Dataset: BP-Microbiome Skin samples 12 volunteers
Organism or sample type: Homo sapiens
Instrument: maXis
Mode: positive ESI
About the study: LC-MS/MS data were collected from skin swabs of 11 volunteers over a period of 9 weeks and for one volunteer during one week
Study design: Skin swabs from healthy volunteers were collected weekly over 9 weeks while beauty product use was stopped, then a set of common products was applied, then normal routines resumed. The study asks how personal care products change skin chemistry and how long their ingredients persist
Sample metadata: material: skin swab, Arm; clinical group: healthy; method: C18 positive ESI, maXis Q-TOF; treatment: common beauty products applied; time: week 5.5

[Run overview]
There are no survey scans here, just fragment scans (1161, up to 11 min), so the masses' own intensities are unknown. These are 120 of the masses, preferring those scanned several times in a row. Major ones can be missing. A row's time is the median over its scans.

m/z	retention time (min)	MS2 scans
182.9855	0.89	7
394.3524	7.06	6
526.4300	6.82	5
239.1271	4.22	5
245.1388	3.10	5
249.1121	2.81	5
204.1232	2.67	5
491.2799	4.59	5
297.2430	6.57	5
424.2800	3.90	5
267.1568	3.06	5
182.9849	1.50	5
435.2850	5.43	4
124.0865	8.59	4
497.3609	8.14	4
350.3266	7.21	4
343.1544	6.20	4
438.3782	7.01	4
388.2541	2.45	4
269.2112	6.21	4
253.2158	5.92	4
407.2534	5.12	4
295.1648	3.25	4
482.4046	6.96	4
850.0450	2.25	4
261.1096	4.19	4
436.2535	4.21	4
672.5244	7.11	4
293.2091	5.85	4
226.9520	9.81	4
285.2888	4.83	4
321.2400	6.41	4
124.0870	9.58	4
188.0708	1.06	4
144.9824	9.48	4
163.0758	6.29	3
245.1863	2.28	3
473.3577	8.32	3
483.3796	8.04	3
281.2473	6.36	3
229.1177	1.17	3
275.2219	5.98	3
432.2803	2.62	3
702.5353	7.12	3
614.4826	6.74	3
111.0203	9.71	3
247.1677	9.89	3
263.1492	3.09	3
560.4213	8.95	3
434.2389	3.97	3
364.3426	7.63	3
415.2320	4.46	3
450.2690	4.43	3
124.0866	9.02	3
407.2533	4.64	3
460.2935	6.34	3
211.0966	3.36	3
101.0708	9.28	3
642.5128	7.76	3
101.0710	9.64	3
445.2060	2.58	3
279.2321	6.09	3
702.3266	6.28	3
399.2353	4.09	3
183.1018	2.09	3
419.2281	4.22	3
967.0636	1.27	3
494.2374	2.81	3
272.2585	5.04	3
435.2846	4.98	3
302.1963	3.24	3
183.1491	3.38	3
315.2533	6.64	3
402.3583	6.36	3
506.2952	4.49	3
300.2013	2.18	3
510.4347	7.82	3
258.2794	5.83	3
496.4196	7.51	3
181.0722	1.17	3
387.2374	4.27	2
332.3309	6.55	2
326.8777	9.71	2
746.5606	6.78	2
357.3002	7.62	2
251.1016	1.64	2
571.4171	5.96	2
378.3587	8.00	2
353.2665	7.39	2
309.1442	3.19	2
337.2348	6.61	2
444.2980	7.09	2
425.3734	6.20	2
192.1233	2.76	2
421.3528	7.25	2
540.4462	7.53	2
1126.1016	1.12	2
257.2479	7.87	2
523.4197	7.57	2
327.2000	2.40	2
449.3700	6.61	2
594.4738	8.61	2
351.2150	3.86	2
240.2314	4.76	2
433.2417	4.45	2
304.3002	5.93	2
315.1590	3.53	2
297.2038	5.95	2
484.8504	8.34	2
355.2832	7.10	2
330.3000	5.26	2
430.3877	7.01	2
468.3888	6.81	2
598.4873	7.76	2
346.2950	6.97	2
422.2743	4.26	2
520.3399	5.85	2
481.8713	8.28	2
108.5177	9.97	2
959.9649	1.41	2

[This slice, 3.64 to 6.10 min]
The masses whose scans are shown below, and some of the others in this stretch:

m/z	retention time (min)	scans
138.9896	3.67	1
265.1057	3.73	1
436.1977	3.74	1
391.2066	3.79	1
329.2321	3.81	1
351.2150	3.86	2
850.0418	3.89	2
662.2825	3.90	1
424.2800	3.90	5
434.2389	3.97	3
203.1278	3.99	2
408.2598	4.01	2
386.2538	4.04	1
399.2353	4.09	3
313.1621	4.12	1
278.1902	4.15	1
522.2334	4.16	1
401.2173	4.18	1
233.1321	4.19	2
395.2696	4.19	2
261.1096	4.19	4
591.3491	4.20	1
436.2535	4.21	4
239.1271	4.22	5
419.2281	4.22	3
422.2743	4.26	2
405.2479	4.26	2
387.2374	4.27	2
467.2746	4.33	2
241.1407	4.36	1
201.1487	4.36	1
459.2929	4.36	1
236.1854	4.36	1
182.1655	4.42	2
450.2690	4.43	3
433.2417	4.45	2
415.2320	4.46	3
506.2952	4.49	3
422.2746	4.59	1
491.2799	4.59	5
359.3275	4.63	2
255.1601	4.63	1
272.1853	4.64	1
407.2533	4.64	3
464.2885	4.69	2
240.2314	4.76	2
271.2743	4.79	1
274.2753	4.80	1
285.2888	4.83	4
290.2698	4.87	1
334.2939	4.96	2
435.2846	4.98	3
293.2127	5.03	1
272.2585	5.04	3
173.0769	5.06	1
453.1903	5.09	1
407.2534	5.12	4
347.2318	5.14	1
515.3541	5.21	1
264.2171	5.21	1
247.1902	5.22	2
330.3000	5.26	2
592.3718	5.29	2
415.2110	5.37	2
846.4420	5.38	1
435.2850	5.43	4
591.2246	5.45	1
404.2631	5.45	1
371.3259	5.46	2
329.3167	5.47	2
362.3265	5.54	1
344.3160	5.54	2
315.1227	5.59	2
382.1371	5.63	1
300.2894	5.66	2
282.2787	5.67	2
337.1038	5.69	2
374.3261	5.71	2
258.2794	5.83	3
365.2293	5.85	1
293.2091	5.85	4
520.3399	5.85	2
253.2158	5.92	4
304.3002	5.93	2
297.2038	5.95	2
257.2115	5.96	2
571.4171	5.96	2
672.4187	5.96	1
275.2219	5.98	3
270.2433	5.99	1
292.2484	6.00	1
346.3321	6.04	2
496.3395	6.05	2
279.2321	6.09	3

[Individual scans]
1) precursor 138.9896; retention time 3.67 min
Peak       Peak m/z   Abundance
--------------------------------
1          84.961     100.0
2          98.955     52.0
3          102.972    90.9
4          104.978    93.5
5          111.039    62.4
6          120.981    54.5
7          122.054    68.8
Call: Likely inorganic or metal-containing ion. This scan alone may not settle the call.

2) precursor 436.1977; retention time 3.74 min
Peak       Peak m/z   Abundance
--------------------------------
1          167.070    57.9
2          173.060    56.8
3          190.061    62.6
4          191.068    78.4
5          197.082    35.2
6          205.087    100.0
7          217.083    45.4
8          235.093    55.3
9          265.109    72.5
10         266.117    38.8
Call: Ion formula probably C22H30NO8+.
Annotated peaks:
m/z 265.109 C14H17O5+
m/z 205.087 C12H13O3+
m/z 197.082 C10H13O4+
m/z 173.060 C11H9O2+
m/z 167.070 C9H11O3+

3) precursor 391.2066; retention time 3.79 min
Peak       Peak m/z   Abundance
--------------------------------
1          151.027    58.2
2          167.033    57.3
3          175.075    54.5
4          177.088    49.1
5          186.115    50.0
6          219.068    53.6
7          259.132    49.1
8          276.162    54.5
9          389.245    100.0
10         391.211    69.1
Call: Ion formula probably C20H32NaO6+. This ion alone may not settle the call. Much of the strong signal is not assigned to this ion.

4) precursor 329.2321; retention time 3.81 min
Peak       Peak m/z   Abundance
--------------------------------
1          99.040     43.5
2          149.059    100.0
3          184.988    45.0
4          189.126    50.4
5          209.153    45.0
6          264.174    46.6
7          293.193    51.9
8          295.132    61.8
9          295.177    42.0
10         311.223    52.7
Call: Ion formula probably C18H33O5+. This ion alone may not settle the call. Much of the strong signal is not assigned to this ion.

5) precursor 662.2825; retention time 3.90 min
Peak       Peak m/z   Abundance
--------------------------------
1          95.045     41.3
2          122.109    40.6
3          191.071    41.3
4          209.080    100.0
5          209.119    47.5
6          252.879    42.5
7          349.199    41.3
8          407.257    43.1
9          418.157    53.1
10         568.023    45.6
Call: No formula scored well. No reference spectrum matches.

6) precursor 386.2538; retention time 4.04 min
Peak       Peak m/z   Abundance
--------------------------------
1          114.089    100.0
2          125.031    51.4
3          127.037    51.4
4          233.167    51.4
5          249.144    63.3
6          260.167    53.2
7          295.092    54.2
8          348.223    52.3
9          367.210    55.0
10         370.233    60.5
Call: Ion formula probably C20H36NO6+. This scan alone may not settle the call. Much of the strong signal is not assigned to this ion.

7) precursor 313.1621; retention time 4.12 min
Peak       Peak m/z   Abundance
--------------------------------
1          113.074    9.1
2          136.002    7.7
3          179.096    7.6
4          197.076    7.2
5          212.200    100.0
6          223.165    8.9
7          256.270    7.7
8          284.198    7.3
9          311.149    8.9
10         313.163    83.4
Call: Ion formula probably C14H26NaO6+. This ion alone may not settle the call. Much of the strong signal is not assigned to this ion.

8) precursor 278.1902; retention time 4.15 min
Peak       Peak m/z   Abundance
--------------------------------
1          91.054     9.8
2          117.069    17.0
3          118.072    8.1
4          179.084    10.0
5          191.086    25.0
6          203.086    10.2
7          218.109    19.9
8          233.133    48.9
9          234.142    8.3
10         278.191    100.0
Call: The ion is C20H24N+. Likely class: Dibenzocycloheptenes.
Annotated peaks:
m/z 278.191 C20H24N+ precursor
m/z 233.133 C18H17+
m/z 191.086 C15H11+
m/z 117.069 C9H9+
m/z 91.054 C7H7+

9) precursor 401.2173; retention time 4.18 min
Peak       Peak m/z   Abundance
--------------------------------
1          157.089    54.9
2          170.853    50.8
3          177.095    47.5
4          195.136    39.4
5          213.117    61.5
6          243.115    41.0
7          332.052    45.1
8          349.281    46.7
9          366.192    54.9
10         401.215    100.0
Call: Ion formula probably C20H33O8+. This ion alone may not settle the call. Much of the strong signal is not assigned to this ion.

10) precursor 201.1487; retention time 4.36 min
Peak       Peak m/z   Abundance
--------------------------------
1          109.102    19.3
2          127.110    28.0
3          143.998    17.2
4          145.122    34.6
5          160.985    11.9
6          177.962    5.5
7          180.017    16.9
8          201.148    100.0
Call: The ion is C11H21O3+. May be an in-source fragment.
Annotated peaks:
m/z 201.148 C11H21O3+ precursor
m/z 145.122 C8H17O2+
m/z 127.110 C8H15O+
m/z 109.102 C8H13+

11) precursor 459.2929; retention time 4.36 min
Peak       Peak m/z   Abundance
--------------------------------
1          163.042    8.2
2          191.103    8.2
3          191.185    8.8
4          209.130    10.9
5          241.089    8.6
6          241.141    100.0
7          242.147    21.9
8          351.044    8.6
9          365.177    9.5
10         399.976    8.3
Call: Tentatively the lipid MG 8:0 (C11H22O4, [2M+Na]+). This ion alone may not settle the call.
Annotated peaks:
m/z 241.141 C11H22NaO4+
m/z 241.089 C8H17O8+

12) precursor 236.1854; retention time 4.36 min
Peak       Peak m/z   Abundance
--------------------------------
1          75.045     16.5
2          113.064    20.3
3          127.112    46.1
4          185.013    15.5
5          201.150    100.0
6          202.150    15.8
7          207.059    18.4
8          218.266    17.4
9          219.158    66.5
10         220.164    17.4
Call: Comes out with scan 11, and the two masses fit one molecule, C11H22O4, as [2M+Na]+ there and [M+NH4]+ here. Tentatively the lipid MG 8:0 (C11H22O4, [M+NH4]+).
Annotated peaks:
m/z 219.158 C11H23O4+
m/z 201.150 C11H21O3+
m/z 127.112 C8H15O+
m/z 75.045 C3H7O2+

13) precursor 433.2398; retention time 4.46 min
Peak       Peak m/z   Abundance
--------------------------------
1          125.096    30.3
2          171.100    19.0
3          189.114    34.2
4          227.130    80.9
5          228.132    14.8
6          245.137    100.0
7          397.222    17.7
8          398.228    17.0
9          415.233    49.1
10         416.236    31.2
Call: Ion formula probably C21H37O9+.
Annotated peaks:
m/z 415.233 C21H35O8+
m/z 397.222 C21H33O7+
m/z 245.137 C12H21O5+
m/z 227.130 C12H19O4+
m/z 171.100 C9H15O3+
m/z 125.096 C8H13O+

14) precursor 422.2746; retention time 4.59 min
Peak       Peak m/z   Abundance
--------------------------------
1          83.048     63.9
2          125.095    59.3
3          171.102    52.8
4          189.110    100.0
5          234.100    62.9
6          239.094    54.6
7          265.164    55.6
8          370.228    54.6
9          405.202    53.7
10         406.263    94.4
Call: Ion formula probably C20H40NO8+. This ion alone may not settle the call.

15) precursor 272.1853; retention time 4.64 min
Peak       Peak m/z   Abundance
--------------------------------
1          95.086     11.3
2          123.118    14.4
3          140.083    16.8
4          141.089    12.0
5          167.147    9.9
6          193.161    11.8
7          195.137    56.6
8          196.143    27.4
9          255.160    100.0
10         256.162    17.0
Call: Ion C14H26NO4+, likely [M+NH4]+ of C14H22O4; structure open.
Structure candidates for C14H22O4 [M+NH4]+, most likely first:
CCC1(C(C)C)OC(=O)C(=C(C)OC(C)=O)C1C 16%
CC(C)(C)CC(C)(C)C1=CC(=O)OC1CC(=O)O 6%
CCC1(CC)OC(=O)C(=C(C)OC(C)=O)C1(C)C 5%
other 73%
Annotated peaks:
m/z 255.160 C14H23O4+
m/z 195.137 C12H19O2+
m/z 123.118 C9H15+
m/z 95.086 C7H11+

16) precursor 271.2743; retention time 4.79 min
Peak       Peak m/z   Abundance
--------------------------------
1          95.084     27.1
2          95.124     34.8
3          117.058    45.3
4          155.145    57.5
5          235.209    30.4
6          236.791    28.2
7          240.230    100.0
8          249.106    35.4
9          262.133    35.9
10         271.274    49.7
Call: Ion formula probably C16H35N2O+. This scan alone may not settle the call. Much of the strong signal is not assigned to this ion.

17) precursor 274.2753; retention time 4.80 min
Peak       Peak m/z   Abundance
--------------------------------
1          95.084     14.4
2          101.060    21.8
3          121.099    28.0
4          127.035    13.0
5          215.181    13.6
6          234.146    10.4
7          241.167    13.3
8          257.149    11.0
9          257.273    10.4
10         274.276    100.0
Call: Ion formula probably C16H36NO2+. This scan alone may not settle the call.

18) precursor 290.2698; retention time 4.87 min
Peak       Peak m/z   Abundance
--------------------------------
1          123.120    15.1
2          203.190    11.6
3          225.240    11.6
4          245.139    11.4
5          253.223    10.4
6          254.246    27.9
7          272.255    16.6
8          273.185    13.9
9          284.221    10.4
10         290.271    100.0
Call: Ion formula probably C16H36NO3+.

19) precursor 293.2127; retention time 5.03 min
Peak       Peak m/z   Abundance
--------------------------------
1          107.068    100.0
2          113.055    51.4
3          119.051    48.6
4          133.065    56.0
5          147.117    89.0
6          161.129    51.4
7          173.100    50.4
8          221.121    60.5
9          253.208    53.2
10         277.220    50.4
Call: Small ions: 147.117 C11H15+. No formula scored well. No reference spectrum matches.

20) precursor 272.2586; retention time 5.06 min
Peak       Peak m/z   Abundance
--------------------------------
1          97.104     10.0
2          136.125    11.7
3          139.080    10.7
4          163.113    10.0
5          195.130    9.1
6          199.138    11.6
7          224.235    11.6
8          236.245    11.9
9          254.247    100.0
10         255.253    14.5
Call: The ion is C16H34NO2+.
Annotated peaks:
m/z 254.247 C16H32NO+
m/z 224.235 C15H30N+

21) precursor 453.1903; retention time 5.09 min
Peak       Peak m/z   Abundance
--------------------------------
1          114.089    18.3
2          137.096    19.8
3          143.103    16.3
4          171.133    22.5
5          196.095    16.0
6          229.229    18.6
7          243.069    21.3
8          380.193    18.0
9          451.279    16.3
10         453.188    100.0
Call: Ion formula probably C24H30NaO7+. This ion alone may not settle the call.

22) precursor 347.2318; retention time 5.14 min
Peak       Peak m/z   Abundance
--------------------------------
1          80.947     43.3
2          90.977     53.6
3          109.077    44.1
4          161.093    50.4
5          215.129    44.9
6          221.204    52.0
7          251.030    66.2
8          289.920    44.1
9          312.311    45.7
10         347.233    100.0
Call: Small ions: 109.077 C6H9N2+. No formula scored well. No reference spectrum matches.

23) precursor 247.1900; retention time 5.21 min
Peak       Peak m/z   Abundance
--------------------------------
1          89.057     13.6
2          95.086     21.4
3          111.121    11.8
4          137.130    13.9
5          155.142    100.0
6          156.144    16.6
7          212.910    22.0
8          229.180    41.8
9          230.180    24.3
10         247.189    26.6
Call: Likely the lipid MG 10:0 (C13H26O4, [M+H]+). This scan alone may not settle the call.
Annotated peaks:
m/z 247.189 C13H27O4+ precursor
m/z 229.180 C13H25O3+
m/z 155.142 C10H19O+
m/z 95.086 C7H11+

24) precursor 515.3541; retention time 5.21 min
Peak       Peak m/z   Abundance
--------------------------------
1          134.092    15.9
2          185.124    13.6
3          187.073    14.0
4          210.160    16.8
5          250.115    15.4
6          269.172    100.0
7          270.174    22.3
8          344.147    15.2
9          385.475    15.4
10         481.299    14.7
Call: Appears at about the same time as scan 23, and together they fit one molecule, C13H26O4, as [M+H]+ there and [2M+Na]+ here. So this ion is probably C26H52NaO8+.

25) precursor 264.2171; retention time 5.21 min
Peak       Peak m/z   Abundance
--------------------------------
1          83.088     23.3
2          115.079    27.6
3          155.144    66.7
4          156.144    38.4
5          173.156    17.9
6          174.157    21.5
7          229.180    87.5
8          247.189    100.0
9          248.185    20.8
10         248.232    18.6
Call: Comes out with scan 23, and the two masses fit one molecule, C13H26O4, as [M+H]+ there and [M+NH4]+ here. That would make the ion C13H30NO4+.
Annotated peaks:
m/z 248.185 C12H26NO4+
m/z 247.189 C13H27O4+
m/z 229.180 C13H25O3+
m/z 155.144 C10H19O+

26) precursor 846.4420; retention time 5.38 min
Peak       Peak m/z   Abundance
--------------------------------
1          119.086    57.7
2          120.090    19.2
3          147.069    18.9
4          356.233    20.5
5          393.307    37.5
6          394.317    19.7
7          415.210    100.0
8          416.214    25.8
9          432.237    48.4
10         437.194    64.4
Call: [2M+NH4]+ of C24H30O6; a weak lead is Dimethyldibenzylidene sorbitol, Cc1ccc(C2OC3COC(c4ccc(C)c(C)c4)OC3C(C(O)CO)O2)cc1C or something close to it. This ion alone may not settle the call.
Annotated peaks:
m/z 437.194 C26H29O6+
m/z 432.237 C24H34NO6+
m/z 415.210 C24H31O6+
m/z 394.317 C20H44NO6+
m/z 119.086 C9H11+

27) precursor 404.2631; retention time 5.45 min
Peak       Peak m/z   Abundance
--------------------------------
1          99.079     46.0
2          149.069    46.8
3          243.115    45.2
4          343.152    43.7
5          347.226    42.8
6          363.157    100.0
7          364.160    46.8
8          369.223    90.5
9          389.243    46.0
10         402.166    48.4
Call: Neutral losses: H2O + NH3 to 369.223. No formula scored well. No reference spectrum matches.

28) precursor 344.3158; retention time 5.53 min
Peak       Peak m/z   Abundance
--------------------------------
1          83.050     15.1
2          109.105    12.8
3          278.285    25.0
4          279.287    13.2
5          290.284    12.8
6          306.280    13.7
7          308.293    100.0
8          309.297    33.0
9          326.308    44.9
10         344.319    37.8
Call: Ion C20H42NO3+, likely [M+H]+ of C20H41NO3; structure open.
Annotated peaks:
m/z 344.319 C20H42NO3+ precursor
m/z 326.308 C20H40NO2+
m/z 308.293 C20H38NO+
m/z 290.284 C20H36N+
m/z 278.285 C19H36N+
m/z 83.050 C5H7O+

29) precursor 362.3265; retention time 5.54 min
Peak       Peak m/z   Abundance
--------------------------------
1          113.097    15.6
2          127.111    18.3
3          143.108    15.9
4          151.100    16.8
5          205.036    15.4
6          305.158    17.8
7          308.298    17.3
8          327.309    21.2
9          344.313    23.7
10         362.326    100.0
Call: Ion formula probably C20H44NO4+. This ion alone may not settle the call.

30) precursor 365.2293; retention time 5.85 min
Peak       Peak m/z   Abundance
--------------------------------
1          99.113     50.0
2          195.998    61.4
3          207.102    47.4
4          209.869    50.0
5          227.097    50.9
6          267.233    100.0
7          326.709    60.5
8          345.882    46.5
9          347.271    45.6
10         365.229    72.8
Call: Ion formula probably C19H34NaO5+. This ion alone may not settle the call. Much of the strong signal is not assigned to this ion.

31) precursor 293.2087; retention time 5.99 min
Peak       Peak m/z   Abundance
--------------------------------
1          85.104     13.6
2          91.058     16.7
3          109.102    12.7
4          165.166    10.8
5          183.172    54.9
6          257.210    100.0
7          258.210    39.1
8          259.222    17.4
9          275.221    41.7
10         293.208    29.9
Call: Ion formula probably C16H30NaO3+. This ion alone may not settle the call.

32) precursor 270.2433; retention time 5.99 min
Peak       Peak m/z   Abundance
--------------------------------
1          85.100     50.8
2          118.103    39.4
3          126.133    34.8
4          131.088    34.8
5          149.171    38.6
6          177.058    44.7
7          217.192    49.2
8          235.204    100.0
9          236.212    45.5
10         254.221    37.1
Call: Ion formula probably C16H32NO2+. Much of the strong signal is not assigned to this ion.

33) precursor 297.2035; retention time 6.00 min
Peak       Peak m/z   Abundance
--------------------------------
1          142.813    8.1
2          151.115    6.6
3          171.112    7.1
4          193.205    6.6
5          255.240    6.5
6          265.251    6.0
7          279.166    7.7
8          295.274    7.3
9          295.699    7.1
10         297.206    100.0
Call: The ion is C15H30NaO4+. This ion alone may not settle the call.

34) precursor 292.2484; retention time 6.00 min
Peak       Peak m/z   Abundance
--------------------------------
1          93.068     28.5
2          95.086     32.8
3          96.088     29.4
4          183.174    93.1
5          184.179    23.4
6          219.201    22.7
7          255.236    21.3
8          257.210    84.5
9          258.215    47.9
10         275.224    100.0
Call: Tentatively the lipid MG 12:0 (C15H30O4, [M+NH4]+). Much of the strong signal is not assigned to this ion.

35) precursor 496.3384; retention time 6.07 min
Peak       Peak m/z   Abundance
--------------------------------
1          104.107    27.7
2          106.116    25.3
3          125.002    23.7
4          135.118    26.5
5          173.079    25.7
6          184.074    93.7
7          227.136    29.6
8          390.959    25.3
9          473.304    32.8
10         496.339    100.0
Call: lysophosphatidylcholine; LPC 16:0; C24H50NO7P; [M+H]+.
Annotated peaks:
m/z 496.339 C24H51NO7P+ precursor
m/z 184.074 C5H15NO4P+
m/z 104.107 C5H14NO+

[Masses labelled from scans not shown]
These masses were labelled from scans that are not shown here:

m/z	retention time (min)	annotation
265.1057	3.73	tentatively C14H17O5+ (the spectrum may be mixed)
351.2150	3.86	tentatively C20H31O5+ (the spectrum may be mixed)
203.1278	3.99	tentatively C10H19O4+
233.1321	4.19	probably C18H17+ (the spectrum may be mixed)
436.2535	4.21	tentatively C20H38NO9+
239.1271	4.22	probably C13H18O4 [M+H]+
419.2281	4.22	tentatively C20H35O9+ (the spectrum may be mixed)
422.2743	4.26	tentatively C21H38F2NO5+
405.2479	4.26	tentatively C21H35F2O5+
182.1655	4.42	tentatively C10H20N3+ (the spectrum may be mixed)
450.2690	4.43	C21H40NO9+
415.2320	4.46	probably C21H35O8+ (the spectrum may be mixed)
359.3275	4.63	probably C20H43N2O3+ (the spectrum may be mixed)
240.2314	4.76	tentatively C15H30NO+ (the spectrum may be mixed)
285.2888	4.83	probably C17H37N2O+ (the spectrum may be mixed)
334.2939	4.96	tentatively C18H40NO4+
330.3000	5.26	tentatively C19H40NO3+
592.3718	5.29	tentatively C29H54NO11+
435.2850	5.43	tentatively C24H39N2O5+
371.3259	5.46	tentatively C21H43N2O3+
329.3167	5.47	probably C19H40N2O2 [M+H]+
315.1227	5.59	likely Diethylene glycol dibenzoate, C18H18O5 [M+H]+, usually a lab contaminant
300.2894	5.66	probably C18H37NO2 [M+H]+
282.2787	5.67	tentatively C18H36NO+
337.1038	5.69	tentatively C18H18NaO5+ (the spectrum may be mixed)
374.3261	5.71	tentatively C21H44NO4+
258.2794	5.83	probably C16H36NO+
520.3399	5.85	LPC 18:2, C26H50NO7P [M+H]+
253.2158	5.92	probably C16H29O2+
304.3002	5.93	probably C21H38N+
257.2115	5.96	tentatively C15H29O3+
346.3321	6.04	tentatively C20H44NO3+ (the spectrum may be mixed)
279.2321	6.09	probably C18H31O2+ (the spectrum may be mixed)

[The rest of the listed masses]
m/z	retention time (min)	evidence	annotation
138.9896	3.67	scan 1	probably an inorganic or metal-containing ion
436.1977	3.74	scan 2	tentatively C22H30NO8+
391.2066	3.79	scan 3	tentatively C20H32NaO6+ (the spectrum may be mixed)
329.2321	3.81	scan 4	tentatively C18H33O5+ (the spectrum may be mixed)
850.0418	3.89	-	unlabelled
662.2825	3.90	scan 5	unlabelled
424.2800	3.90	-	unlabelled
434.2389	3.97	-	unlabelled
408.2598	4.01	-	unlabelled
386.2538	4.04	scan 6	tentatively C20H36NO6+ (the spectrum may be mixed)
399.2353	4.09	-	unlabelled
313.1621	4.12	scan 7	tentatively C14H26NaO6+ (the spectrum may be mixed)
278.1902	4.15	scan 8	C20H24N+
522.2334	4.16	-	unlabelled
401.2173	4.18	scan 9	tentatively C20H33O8+ (the spectrum may be mixed)
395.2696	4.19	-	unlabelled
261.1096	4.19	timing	probably [M+Na]+ of the molecule that gives 239.1271 (C13H18O4)
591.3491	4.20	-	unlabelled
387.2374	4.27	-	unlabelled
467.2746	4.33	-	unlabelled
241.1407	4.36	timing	probably [M+Na]+ of the molecule that gives 236.1854 (tentatively MG 8:0)
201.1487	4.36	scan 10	C11H21O3+
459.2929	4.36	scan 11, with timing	probably [2M+Na]+ of the molecule that gives 236.1854 (tentatively MG 8:0)
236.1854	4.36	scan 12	tentatively MG 8:0, C11H22O4 [M+NH4]+
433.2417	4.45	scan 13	tentatively C21H37O9+
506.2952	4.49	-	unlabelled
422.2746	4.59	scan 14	tentatively C20H40NO8+
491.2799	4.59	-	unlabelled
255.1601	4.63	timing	probably [M+H]+ of the molecule that gives 272.1853 (C14H22O4)
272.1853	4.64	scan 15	probably C14H22O4 [M+NH4]+
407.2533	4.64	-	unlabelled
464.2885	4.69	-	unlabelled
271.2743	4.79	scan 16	tentatively C16H35N2O+ (the spectrum may be mixed)
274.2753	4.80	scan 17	tentatively C16H36NO2+
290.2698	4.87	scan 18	tentatively C16H36NO3+
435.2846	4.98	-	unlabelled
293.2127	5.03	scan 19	unlabelled
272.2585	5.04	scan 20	C16H34NO2+
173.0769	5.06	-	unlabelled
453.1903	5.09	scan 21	tentatively C24H30NaO7+
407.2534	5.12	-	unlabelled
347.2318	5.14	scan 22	unlabelled
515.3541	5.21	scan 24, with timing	probably [2M+Na]+ of the molecule that gives 247.1902 (likely MG 10:0)
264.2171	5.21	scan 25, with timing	probably [M+NH4]+ of the molecule that gives 247.1902 (likely MG 10:0)
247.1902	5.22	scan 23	likely MG 10:0, C13H26O4 [M+H]+
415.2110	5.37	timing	probably [M+H]+ of the molecule that gives 846.4420 (tentatively Dimethyldibenzylidene sorbitol or an isomer)
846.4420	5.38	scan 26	tentatively Dimethyldibenzylidene sorbitol or an isomer, C24H30O6 [2M+NH4]+
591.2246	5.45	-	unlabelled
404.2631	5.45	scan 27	unlabelled
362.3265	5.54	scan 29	tentatively C20H44NO4+
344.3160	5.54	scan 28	probably C20H41NO3 [M+H]+
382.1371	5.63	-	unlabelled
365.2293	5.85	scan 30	tentatively C19H34NaO5+ (the spectrum may be mixed)
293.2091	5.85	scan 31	tentatively C16H30NaO3+
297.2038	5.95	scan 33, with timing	probably [M+Na]+ of the molecule that gives 292.2484 (tentatively MG 12:0)
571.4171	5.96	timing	probably [2M+Na]+ of the molecule that gives 292.2484 (tentatively MG 12:0)
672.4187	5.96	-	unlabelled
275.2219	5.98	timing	probably [M+H]+ of the molecule that gives 292.2484 (tentatively MG 12:0)
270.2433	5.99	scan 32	tentatively C16H32NO2+ (the spectrum may be mixed)
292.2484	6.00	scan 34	tentatively MG 12:0, C15H30O4 [M+NH4]+ (the spectrum may be mixed)
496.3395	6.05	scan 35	LPC 16:0, C24H50NO7P [M+H]+

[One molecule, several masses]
- At 4.22 min, 2 masses probably come from one molecule, C13H18O4: 239.1271 [M+H]+ and 261.1096 [M+Na]+.
- At 4.36 min, 3 masses probably come from one molecule, tentatively MG 8:0 (C11H22O4): 236.1854 [M+NH4]+, 241.1407 [M+Na]+ and 459.2929 [2M+Na]+.
- At 4.64 min, 2 masses probably come from one molecule, C14H22O4: 272.1853 [M+NH4]+ and 255.1601 [M+H]+.
- At 5.22 min, 3 masses probably come from one molecule, likely MG 10:0 (C13H26O4): 247.1902 [M+H]+, 264.2171 [M+NH4]+ and 515.3541 [2M+Na]+.
- At 5.38 min, 2 masses probably come from one molecule, tentatively Dimethyldibenzylidene sorbitol or an isomer (C24H30O6): 846.4420 [2M+NH4]+ and 415.2110 [M+H]+.
- At 6.00 min, 4 masses probably come from one molecule, tentatively MG 12:0 (C15H30O4): 292.2484 [M+NH4]+, 275.2219 [M+H]+, 297.2038 [M+Na]+ and 571.4171 [2M+Na]+.